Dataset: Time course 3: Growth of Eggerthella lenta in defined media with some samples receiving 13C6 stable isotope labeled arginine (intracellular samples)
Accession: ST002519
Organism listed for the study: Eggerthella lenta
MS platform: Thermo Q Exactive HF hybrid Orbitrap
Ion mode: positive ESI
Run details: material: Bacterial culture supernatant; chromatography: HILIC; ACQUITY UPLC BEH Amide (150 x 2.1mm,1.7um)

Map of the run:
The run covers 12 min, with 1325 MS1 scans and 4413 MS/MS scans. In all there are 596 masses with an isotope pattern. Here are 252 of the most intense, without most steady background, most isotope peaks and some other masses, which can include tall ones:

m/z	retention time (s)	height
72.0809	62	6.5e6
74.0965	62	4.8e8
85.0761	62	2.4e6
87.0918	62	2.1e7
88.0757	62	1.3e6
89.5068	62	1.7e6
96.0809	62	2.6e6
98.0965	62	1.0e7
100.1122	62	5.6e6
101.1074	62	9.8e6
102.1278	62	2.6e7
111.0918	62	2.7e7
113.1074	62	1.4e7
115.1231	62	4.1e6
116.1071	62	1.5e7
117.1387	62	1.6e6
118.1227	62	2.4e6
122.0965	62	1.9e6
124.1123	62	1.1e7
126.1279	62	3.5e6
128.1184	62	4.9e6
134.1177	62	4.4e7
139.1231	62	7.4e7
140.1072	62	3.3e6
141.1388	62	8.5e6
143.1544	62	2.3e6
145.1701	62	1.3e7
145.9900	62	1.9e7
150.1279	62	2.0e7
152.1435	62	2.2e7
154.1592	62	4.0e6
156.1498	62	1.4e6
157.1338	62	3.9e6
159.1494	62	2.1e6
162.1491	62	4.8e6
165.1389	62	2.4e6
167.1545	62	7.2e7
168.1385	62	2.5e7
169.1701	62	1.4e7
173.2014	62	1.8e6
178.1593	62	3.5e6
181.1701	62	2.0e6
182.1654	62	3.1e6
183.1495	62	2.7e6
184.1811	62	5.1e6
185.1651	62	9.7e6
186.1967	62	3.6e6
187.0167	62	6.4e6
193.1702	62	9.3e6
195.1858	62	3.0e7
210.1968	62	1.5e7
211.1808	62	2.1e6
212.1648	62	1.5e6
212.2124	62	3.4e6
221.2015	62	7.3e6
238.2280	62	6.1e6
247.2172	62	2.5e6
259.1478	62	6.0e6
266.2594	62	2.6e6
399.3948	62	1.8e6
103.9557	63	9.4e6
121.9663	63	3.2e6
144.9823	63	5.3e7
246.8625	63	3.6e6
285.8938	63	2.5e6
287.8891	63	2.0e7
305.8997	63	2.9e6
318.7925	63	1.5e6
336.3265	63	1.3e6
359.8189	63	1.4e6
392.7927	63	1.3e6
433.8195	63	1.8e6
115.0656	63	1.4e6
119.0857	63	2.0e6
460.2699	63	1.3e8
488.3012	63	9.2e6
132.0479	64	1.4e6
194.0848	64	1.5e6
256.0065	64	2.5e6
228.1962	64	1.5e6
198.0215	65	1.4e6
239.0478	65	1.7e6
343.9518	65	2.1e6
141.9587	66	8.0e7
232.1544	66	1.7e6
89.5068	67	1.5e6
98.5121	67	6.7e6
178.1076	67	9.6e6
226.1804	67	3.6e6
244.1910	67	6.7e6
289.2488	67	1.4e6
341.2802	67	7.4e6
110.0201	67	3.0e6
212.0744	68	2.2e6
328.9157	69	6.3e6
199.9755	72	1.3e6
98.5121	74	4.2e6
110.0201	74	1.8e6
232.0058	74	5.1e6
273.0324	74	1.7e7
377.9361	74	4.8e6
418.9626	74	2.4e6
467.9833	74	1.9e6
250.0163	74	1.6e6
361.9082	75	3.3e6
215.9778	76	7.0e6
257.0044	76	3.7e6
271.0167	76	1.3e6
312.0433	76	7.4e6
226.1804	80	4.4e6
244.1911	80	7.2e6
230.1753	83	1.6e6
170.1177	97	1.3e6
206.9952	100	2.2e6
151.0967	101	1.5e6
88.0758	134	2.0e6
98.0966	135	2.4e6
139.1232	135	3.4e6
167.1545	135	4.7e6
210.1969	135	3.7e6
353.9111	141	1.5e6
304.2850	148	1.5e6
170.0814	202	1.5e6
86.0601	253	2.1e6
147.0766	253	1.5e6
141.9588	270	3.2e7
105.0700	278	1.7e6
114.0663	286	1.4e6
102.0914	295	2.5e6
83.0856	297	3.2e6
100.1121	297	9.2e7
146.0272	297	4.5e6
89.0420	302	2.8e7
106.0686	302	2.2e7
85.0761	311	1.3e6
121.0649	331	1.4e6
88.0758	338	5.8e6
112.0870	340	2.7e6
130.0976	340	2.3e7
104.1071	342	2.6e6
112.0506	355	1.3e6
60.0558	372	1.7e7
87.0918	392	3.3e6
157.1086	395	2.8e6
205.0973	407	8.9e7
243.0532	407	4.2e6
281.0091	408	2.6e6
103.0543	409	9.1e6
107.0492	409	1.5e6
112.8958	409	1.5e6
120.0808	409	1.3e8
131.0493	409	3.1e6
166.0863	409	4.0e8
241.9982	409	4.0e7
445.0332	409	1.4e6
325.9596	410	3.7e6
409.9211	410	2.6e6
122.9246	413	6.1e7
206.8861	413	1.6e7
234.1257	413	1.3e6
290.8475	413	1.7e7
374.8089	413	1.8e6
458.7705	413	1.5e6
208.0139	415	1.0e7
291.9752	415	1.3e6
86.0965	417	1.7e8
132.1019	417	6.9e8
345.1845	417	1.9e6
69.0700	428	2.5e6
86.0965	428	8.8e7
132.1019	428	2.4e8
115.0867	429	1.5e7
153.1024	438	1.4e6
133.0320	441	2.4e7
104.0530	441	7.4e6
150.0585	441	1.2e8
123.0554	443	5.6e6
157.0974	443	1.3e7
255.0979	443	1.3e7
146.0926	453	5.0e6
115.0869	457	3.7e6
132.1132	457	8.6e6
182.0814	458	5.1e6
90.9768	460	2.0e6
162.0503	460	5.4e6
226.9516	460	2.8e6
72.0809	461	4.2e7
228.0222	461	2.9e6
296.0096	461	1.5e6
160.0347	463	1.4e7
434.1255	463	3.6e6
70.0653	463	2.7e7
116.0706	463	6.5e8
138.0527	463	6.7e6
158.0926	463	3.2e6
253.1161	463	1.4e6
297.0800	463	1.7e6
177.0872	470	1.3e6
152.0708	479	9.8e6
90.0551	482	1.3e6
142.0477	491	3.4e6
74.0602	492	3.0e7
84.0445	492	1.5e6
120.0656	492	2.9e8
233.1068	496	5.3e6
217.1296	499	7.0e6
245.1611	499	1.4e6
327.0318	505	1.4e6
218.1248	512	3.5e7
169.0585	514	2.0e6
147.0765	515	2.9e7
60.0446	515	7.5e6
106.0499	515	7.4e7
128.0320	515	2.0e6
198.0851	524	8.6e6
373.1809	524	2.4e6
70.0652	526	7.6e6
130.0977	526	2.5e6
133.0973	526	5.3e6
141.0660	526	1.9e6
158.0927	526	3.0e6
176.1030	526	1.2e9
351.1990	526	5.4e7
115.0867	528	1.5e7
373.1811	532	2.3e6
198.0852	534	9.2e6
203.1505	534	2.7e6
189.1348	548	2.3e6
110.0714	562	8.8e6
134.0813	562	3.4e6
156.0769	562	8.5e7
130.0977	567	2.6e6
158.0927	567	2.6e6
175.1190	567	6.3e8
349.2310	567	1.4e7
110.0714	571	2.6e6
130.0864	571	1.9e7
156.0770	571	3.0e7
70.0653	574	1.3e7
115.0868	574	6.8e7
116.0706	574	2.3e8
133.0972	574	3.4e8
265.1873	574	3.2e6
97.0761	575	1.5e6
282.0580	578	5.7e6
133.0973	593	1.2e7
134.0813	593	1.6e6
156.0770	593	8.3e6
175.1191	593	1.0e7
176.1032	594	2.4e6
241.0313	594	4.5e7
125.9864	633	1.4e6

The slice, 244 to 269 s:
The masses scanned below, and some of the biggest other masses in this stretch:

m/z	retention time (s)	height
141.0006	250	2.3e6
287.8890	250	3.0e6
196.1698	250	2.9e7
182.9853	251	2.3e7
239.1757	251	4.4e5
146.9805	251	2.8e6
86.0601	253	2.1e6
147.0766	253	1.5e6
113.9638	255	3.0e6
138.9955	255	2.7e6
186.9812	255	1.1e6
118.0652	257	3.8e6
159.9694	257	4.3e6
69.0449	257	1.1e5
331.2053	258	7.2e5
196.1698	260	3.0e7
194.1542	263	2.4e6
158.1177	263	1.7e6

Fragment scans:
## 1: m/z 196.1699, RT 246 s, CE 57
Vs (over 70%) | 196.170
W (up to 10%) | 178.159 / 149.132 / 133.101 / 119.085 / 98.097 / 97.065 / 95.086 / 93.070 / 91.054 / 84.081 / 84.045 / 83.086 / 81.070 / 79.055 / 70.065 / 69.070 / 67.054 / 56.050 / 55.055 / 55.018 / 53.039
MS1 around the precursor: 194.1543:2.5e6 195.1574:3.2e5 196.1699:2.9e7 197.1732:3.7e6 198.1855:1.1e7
Ion C12H22NO+, likely [M+H]+ of C12H21NO; structure open.
Peaks: 196.170 precursor | 178.159 C12H20N+ | 149.132 C11H17+ | 133.101 C10H13+ | 119.085 C9H11+ | 98.097 C6H12N+ | 97.065 C6H9O+ | 95.086 C7H11+ | 93.070 C7H9+ | 91.054 C7H7+ | 84.081 C5H10N+ | 84.045 C4H6NO+ | 83.086 C6H11+ | 81.070 C6H9+ | 79.055 C6H7+ | 70.065 C4H8N+ | 69.070 C5H9+ | 67.054 C5H7+ | 56.050 C3H6N+ | 55.055 C4H7+ | 55.018 C3H3O+ | 53.039 C4H5+
Ranked candidates for C12H21NO [M+H]+: 5-[(E)-oct-1-enyl]pyrrolidin-2-one, CCCCCCC=CC1CCC(=O)N1: 0.16 | none of these: 0.84

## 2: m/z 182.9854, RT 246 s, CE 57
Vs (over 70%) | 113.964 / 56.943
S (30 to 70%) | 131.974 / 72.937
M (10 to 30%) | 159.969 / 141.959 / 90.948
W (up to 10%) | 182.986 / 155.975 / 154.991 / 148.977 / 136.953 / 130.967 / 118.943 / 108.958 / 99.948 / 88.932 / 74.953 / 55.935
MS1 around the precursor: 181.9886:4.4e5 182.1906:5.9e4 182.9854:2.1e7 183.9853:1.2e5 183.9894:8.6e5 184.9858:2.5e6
Likely inorganic or metal-containing ion.

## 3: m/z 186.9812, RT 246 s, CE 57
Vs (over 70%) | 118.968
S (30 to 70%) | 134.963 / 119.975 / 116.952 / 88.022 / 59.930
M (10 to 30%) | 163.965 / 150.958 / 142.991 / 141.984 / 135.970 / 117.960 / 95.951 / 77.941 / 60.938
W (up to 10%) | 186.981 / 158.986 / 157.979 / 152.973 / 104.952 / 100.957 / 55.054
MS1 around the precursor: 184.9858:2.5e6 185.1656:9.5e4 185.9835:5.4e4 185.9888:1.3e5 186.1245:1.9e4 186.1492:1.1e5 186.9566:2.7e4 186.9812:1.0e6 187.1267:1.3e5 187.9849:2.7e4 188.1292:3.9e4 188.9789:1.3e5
Likely inorganic or metal-containing ion.

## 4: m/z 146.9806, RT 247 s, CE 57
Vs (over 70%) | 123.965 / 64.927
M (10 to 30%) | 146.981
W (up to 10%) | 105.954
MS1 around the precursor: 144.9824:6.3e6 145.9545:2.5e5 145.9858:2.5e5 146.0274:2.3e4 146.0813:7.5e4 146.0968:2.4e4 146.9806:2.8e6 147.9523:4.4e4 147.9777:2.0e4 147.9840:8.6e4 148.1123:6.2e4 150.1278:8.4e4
Likely inorganic or metal-containing ion.

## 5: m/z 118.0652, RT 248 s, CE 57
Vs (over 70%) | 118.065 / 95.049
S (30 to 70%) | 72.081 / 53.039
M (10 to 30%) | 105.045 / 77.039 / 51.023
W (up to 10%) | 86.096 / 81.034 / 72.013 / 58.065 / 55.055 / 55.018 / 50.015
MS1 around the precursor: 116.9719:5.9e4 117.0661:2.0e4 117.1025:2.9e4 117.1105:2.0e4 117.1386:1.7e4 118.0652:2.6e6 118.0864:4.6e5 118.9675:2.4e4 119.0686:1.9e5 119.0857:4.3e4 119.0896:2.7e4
Composition C8H8N+; not identified further.

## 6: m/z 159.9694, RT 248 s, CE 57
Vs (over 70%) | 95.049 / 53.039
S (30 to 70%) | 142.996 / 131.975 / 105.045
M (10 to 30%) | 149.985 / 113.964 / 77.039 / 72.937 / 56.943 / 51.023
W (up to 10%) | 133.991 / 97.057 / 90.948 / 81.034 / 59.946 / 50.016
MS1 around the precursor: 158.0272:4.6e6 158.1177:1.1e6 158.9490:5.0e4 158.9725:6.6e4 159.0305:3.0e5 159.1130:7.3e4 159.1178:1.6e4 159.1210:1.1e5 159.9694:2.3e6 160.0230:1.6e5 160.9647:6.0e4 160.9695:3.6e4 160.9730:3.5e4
Precursor loses CO to 131.975, CH2O2 to 113.964. No confident formula. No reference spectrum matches.

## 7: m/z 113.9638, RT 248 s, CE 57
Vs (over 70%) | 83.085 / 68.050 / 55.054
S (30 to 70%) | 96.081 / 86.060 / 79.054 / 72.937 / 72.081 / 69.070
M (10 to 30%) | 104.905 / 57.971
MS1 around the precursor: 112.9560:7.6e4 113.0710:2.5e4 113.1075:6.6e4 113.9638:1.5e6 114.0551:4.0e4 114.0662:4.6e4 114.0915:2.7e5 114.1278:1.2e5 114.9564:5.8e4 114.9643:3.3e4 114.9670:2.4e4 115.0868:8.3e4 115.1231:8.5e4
Probably not a sample metabolite as such: iron adduct ion, FeC2H4NO+. This scan alone may not settle the call.

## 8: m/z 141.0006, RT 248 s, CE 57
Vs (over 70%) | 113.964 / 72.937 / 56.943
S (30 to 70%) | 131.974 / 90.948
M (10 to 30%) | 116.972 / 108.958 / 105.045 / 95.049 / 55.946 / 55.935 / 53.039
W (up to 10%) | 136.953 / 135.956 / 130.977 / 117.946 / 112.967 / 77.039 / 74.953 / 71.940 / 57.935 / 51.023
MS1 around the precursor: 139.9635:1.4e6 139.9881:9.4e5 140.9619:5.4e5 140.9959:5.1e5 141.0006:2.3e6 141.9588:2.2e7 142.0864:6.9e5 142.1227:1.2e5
Likely inorganic or metal-containing ion.

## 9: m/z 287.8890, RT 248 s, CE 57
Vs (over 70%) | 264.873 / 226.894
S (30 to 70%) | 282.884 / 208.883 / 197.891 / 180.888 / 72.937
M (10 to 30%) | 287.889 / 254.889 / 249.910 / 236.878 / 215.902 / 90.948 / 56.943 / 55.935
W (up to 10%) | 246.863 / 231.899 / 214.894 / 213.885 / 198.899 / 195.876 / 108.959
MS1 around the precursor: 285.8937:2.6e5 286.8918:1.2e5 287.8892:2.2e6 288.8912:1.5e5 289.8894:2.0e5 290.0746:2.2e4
Likely inorganic or metal-containing ion.

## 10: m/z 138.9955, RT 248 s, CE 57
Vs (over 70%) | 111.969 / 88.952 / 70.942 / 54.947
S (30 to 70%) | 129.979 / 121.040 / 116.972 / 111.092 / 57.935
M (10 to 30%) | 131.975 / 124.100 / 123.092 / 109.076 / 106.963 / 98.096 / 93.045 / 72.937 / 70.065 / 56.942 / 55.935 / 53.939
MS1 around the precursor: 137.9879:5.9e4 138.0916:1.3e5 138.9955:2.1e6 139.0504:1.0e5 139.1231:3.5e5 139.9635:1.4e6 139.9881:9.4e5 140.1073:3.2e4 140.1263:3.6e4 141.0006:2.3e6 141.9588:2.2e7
Likely inorganic or metal-containing ion.

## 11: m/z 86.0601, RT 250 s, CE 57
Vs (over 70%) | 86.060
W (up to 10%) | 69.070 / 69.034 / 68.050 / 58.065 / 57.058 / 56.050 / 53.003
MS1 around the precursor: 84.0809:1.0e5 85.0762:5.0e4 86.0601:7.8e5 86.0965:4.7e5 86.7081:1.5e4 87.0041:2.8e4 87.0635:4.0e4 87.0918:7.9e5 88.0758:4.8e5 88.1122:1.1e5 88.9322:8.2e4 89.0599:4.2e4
Ion C4H8NO+, likely [M+H]+ of C4H7NO; structure open.
Peaks: 86.060 precursor | 69.034 C4H5O+ | 68.050 C4H6N+ | 58.065 C3H8N+ | 56.050 C3H6N+
Ranked candidates: 2-Pyrrolidinone, OC1=NCCC1 as [M+H]+: 0.12 | gamma-Aminobutyric acid, NCCCC(=O)O as [M+H-H2O]+: 0.04 | none of these: 0.84

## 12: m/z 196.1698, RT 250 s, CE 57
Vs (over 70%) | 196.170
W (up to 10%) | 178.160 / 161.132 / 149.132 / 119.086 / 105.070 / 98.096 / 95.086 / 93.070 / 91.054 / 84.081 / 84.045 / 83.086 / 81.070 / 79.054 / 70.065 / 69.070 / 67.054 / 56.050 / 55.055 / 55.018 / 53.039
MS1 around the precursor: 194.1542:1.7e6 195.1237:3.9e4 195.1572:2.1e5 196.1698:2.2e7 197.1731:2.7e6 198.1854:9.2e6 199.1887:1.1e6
Ion C12H22NO+, likely [M+H]+ of C12H21NO; structure open.
Peaks: 196.170 precursor | 178.160 C12H20N+ | 161.132 C12H17+ | 149.132 C11H17+ | 119.086 C9H11+ | 105.070 C8H9+ | 98.096 C6H12N+ | 95.086 C7H11+ | 93.070 C7H9+ | 91.054 C7H7+ | 84.081 C5H10N+ | 84.045 C4H6NO+ | 83.086 C6H11+ | 81.070 C6H9+ | 79.054 C6H7+ | 70.065 C4H8N+ | 69.070 C5H9+ | 67.054 C5H7+ | 56.050 C3H6N+ | 55.055 C4H7+ | 55.018 C3H3O+ | 53.039 C4H5+
Ranked candidates for C12H21NO [M+H]+: 5-[(E)-oct-1-enyl]pyrrolidin-2-one, CCCCCCC=CC1CCC(=O)N1: 0.16 | none of these: 0.84

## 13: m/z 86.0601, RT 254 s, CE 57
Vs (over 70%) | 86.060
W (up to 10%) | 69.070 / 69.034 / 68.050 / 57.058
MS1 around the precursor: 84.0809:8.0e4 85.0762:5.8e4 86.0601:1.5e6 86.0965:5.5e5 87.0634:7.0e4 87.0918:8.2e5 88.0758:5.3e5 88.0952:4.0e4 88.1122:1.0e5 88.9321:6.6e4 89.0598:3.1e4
Tentatively 2-Pyrrolidinone, OC1=NCCC1 or a related isomer (C4H7NO, [M+H]+).
Peaks: 86.060 precursor | 69.034 C4H5O+ | 68.050 C4H6N+
Ranked candidates: 2-Pyrrolidinone, OC1=NCCC1 as [M+H]+: 0.39 | gamma-Aminobutyric acid, NCCCC(=O)O as [M+H-H2O]+: 0.05 | none of these: 0.56

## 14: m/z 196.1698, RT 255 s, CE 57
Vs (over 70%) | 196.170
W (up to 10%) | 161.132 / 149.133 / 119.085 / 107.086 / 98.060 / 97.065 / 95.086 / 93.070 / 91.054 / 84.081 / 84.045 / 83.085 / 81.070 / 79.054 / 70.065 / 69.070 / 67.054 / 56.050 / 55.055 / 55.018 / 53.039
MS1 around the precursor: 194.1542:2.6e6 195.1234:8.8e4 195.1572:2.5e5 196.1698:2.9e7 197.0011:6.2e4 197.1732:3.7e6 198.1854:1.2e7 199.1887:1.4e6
Ion C12H22NO+, likely [M+H]+ of C12H21NO; structure open.
Peaks: 196.170 precursor | 161.132 C12H17+ | 149.133 C11H17+ | 119.085 C9H11+ | 107.086 C8H11+ | 98.060 C5H8NO+ | 97.065 C6H9O+ | 95.086 C7H11+ | 93.070 C7H9+ | 91.054 C7H7+ | 84.081 C5H10N+ | 84.045 C4H6NO+ | 83.085 C6H11+ | 81.070 C6H9+ | 79.054 C6H7+ | 70.065 C4H8N+ | 69.070 C5H9+ | 67.054 C5H7+ | 56.050 C3H6N+ | 55.055 C4H7+ | 55.018 C3H3O+ | 53.039 C4H5+
Ranked candidates for C12H21NO [M+H]+: 5-[(E)-oct-1-enyl]pyrrolidin-2-one, CCCCCCC=CC1CCC(=O)N1: 0.16 | none of these: 0.84

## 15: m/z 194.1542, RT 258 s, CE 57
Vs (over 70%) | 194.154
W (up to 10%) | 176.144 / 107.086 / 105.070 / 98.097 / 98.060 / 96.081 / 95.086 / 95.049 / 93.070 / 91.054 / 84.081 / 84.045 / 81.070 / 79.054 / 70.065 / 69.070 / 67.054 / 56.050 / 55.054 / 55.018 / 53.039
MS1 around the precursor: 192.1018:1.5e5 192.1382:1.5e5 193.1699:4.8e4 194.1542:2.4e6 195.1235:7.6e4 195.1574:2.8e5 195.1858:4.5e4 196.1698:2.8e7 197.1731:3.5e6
Ion C12H20NO+, likely [M+H]+ of C12H19NO; structure open.
Peaks: 194.154 precursor | 176.144 C12H18N+ | 107.086 C8H11+ | 105.070 C8H9+ | 98.097 C6H12N+ | 98.060 C5H8NO+ | 96.081 C6H10N+ | 95.086 C7H11+ | 95.049 C6H7O+ | 93.070 C7H9+ | 91.054 C7H7+ | 84.081 C5H10N+ | 84.045 C4H6NO+ | 81.070 C6H9+ | 79.054 C6H7+ | 70.065 C4H8N+ | 69.070 C5H9+ | 67.054 C5H7+ | 56.050 C3H6N+ | 55.054 C4H7+ | 55.018 C3H3O+ | 53.039 C4H5+
Ranked candidates for C12H19NO [M+H]+: 1-azatricyclo[7.3.1.05,13]tridecan-2-one, O=C1CCC2CCCC3CCCN1C32: 0.15 | 4-methyl-9-azatricyclo[7.3.0.03,5]dodecan-8-one, CC1C2CCC(=O)N3CCCC3CC12: 0.06 | C=CCC1CCCC(=O)N2CCCC12: 0.05 | none of these: 0.74

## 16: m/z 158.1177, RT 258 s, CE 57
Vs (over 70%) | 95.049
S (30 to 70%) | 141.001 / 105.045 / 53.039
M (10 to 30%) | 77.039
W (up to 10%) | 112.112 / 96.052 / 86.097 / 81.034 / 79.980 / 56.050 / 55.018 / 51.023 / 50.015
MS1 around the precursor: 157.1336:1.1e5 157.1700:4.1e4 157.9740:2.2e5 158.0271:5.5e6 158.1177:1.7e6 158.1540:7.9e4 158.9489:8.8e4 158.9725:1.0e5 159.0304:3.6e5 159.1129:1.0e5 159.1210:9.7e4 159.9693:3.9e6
Composition C8H16NO2+; not identified further.
Peaks: 112.112 C7H14N+ | 95.049 C6H7O+ | 81.034 C5H5O+ | 77.039 C6H5+ | 56.050 C3H6N+ | 55.018 C3H3O+ | 53.039 C4H5+ | 51.023 C4H3+

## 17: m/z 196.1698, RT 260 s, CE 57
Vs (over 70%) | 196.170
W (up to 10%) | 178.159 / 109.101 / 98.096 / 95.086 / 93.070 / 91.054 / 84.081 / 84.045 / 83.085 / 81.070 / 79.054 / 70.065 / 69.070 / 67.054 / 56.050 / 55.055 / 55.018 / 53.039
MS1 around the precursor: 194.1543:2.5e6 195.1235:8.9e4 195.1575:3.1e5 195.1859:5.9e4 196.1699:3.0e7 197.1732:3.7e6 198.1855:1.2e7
Ion C12H22NO+, likely [M+H]+ of C12H21NO; structure open.
Peaks: 196.170 precursor | 178.159 C12H20N+ | 109.101 C8H13+ | 98.096 C6H12N+ | 95.086 C7H11+ | 93.070 C7H9+ | 91.054 C7H7+ | 84.081 C5H10N+ | 84.045 C4H6NO+ | 83.085 C6H11+ | 81.070 C6H9+ | 79.054 C6H7+ | 70.065 C4H8N+ | 69.070 C5H9+ | 67.054 C5H7+ | 56.050 C3H6N+ | 55.055 C4H7+ | 55.018 C3H3O+ | 53.039 C4H5+
Ranked candidates for C12H21NO [M+H]+: 5-[(E)-oct-1-enyl]pyrrolidin-2-one, CCCCCCC=CC1CCC(=O)N1: 0.17 | none of these: 0.83

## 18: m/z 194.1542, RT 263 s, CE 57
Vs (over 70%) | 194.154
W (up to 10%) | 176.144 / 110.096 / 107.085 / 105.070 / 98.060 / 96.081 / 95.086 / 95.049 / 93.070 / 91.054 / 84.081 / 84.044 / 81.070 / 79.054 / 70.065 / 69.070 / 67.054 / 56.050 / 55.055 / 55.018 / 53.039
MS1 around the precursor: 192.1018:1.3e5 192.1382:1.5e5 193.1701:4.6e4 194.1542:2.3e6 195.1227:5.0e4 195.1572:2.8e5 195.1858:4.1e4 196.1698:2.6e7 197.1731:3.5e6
Ion C12H20NO+, likely [M+H]+ of C12H19NO; structure open.
Peaks: 194.154 precursor | 176.144 C12H18N+ | 110.096 C7H12N+ | 107.085 C8H11+ | 105.070 C8H9+ | 98.060 C5H8NO+ | 96.081 C6H10N+ | 95.086 C7H11+ | 95.049 C6H7O+ | 93.070 C7H9+ | 91.054 C7H7+ | 84.081 C5H10N+ | 84.044 C4H6NO+ | 81.070 C6H9+ | 79.054 C6H7+ | 70.065 C4H8N+ | 69.070 C5H9+ | 67.054 C5H7+ | 56.050 C3H6N+ | 55.055 C4H7+ | 55.018 C3H3O+ | 53.039 C4H5+
Ranked candidates for C12H19NO [M+H]+: 1-azatricyclo[7.3.1.05,13]tridecan-2-one, O=C1CCC2CCCC3CCCN1C32: 0.15 | 4-methyl-9-azatricyclo[7.3.0.03,5]dodecan-8-one, CC1C2CCC(=O)N3CCCC3CC12: 0.06 | C=CCC1CCCC(=O)N2CCCC12: 0.05 | none of these: 0.74

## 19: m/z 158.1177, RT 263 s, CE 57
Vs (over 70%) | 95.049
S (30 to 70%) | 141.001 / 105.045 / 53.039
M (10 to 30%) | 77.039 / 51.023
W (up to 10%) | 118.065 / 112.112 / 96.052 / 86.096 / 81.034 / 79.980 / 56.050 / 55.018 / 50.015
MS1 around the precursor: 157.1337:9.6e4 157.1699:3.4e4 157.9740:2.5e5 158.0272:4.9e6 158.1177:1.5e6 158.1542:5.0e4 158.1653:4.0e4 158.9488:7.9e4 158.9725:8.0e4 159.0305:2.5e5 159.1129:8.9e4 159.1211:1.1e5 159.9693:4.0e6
Composition C8H16NO2+; not identified further.
Peaks: 112.112 C7H14N+ | 95.049 C6H7O+ | 81.034 C5H5O+ | 77.039 C6H5+ | 53.039 C4H5+ | 51.023 C4H3+

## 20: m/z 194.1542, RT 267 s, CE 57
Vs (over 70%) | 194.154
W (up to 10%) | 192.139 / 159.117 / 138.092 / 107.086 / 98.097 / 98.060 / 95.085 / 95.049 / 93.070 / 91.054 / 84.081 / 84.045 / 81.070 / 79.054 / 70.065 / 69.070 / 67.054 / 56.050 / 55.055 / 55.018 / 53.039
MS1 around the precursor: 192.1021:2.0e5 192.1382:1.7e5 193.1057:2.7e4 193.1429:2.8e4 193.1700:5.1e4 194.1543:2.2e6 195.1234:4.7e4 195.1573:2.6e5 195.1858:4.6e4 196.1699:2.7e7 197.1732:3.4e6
Ion C12H20NO+, likely [M+H]+ of C12H19NO; structure open.
Peaks: 194.154 precursor | 159.117 C12H15+ | 138.092 C8H12NO+ | 107.086 C8H11+ | 98.097 C6H12N+ | 98.060 C5H8NO+ | 95.085 C7H11+ | 95.049 C6H7O+ | 93.070 C7H9+ | 91.054 C7H7+ | 84.081 C5H10N+ | 84.045 C4H6NO+ | 81.070 C6H9+ | 79.054 C6H7+ | 70.065 C4H8N+ | 69.070 C5H9+ | 67.054 C5H7+ | 56.050 C3H6N+ | 55.055 C4H7+ | 55.018 C3H3O+ | 53.039 C4H5+
Ranked candidates for C12H19NO [M+H]+: 1-azatricyclo[7.3.1.05,13]tridecan-2-one, O=C1CCC2CCCC3CCCN1C32: 0.15 | 4-methyl-9-azatricyclo[7.3.0.03,5]dodecan-8-one, CC1C2CCC(=O)N3CCCC3CC12: 0.06 | C=CCC1CCCC(=O)N2CCCC12: 0.05 | none of these: 0.74

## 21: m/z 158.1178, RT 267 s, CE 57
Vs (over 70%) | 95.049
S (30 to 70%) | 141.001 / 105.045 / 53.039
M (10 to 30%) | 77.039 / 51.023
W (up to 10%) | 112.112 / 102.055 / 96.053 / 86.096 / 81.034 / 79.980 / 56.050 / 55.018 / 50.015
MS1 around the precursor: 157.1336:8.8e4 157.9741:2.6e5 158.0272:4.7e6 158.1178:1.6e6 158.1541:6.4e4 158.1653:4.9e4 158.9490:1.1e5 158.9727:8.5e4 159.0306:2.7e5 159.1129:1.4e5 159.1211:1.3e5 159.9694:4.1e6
Composition C8H16NO2+; not identified further.
Peaks: 112.112 C7H14N+ | 95.049 C6H7O+ | 81.034 C5H5O+ | 77.039 C6H5+ | 53.039 C4H5+ | 51.023 C4H3+

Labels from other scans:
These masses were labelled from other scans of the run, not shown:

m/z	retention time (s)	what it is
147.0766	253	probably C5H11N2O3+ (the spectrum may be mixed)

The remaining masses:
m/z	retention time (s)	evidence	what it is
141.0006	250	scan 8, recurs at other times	probably an inorganic or metal-containing ion (perhaps background, or a peak's tail)
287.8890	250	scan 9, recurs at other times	probably an inorganic or metal-containing ion (perhaps background, or a peak's tail)
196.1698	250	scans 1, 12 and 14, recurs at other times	probably C12H21NO [M+H]+ (perhaps background, or a peak's tail)
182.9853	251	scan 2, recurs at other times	probably an inorganic or metal-containing ion (perhaps background, or a peak's tail)
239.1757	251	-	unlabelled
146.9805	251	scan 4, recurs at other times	probably an inorganic or metal-containing ion (perhaps background, or a peak's tail)
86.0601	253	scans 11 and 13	tentatively 2-Pyrrolidinone or an isomer, C4H7NO [M+H]+
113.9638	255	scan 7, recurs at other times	probably an iron adduct ion (perhaps background, or a peak's tail)
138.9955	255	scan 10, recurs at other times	probably an inorganic or metal-containing ion (perhaps background, or a peak's tail)
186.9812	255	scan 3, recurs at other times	probably an inorganic or metal-containing ion (perhaps background, or a peak's tail)
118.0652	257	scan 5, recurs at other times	probably C8H8N+ (perhaps background, or a peak's tail)
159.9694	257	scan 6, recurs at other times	unlabelled (perhaps background, or a peak's tail)
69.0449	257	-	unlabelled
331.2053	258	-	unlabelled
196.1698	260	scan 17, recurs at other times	probably C12H21NO [M+H]+ (perhaps background, or a peak's tail)
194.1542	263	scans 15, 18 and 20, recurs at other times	probably C12H19NO [M+H]+ (perhaps background, or a peak's tail)
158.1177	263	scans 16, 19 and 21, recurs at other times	C8H16NO2+ (perhaps background, or a peak's tail)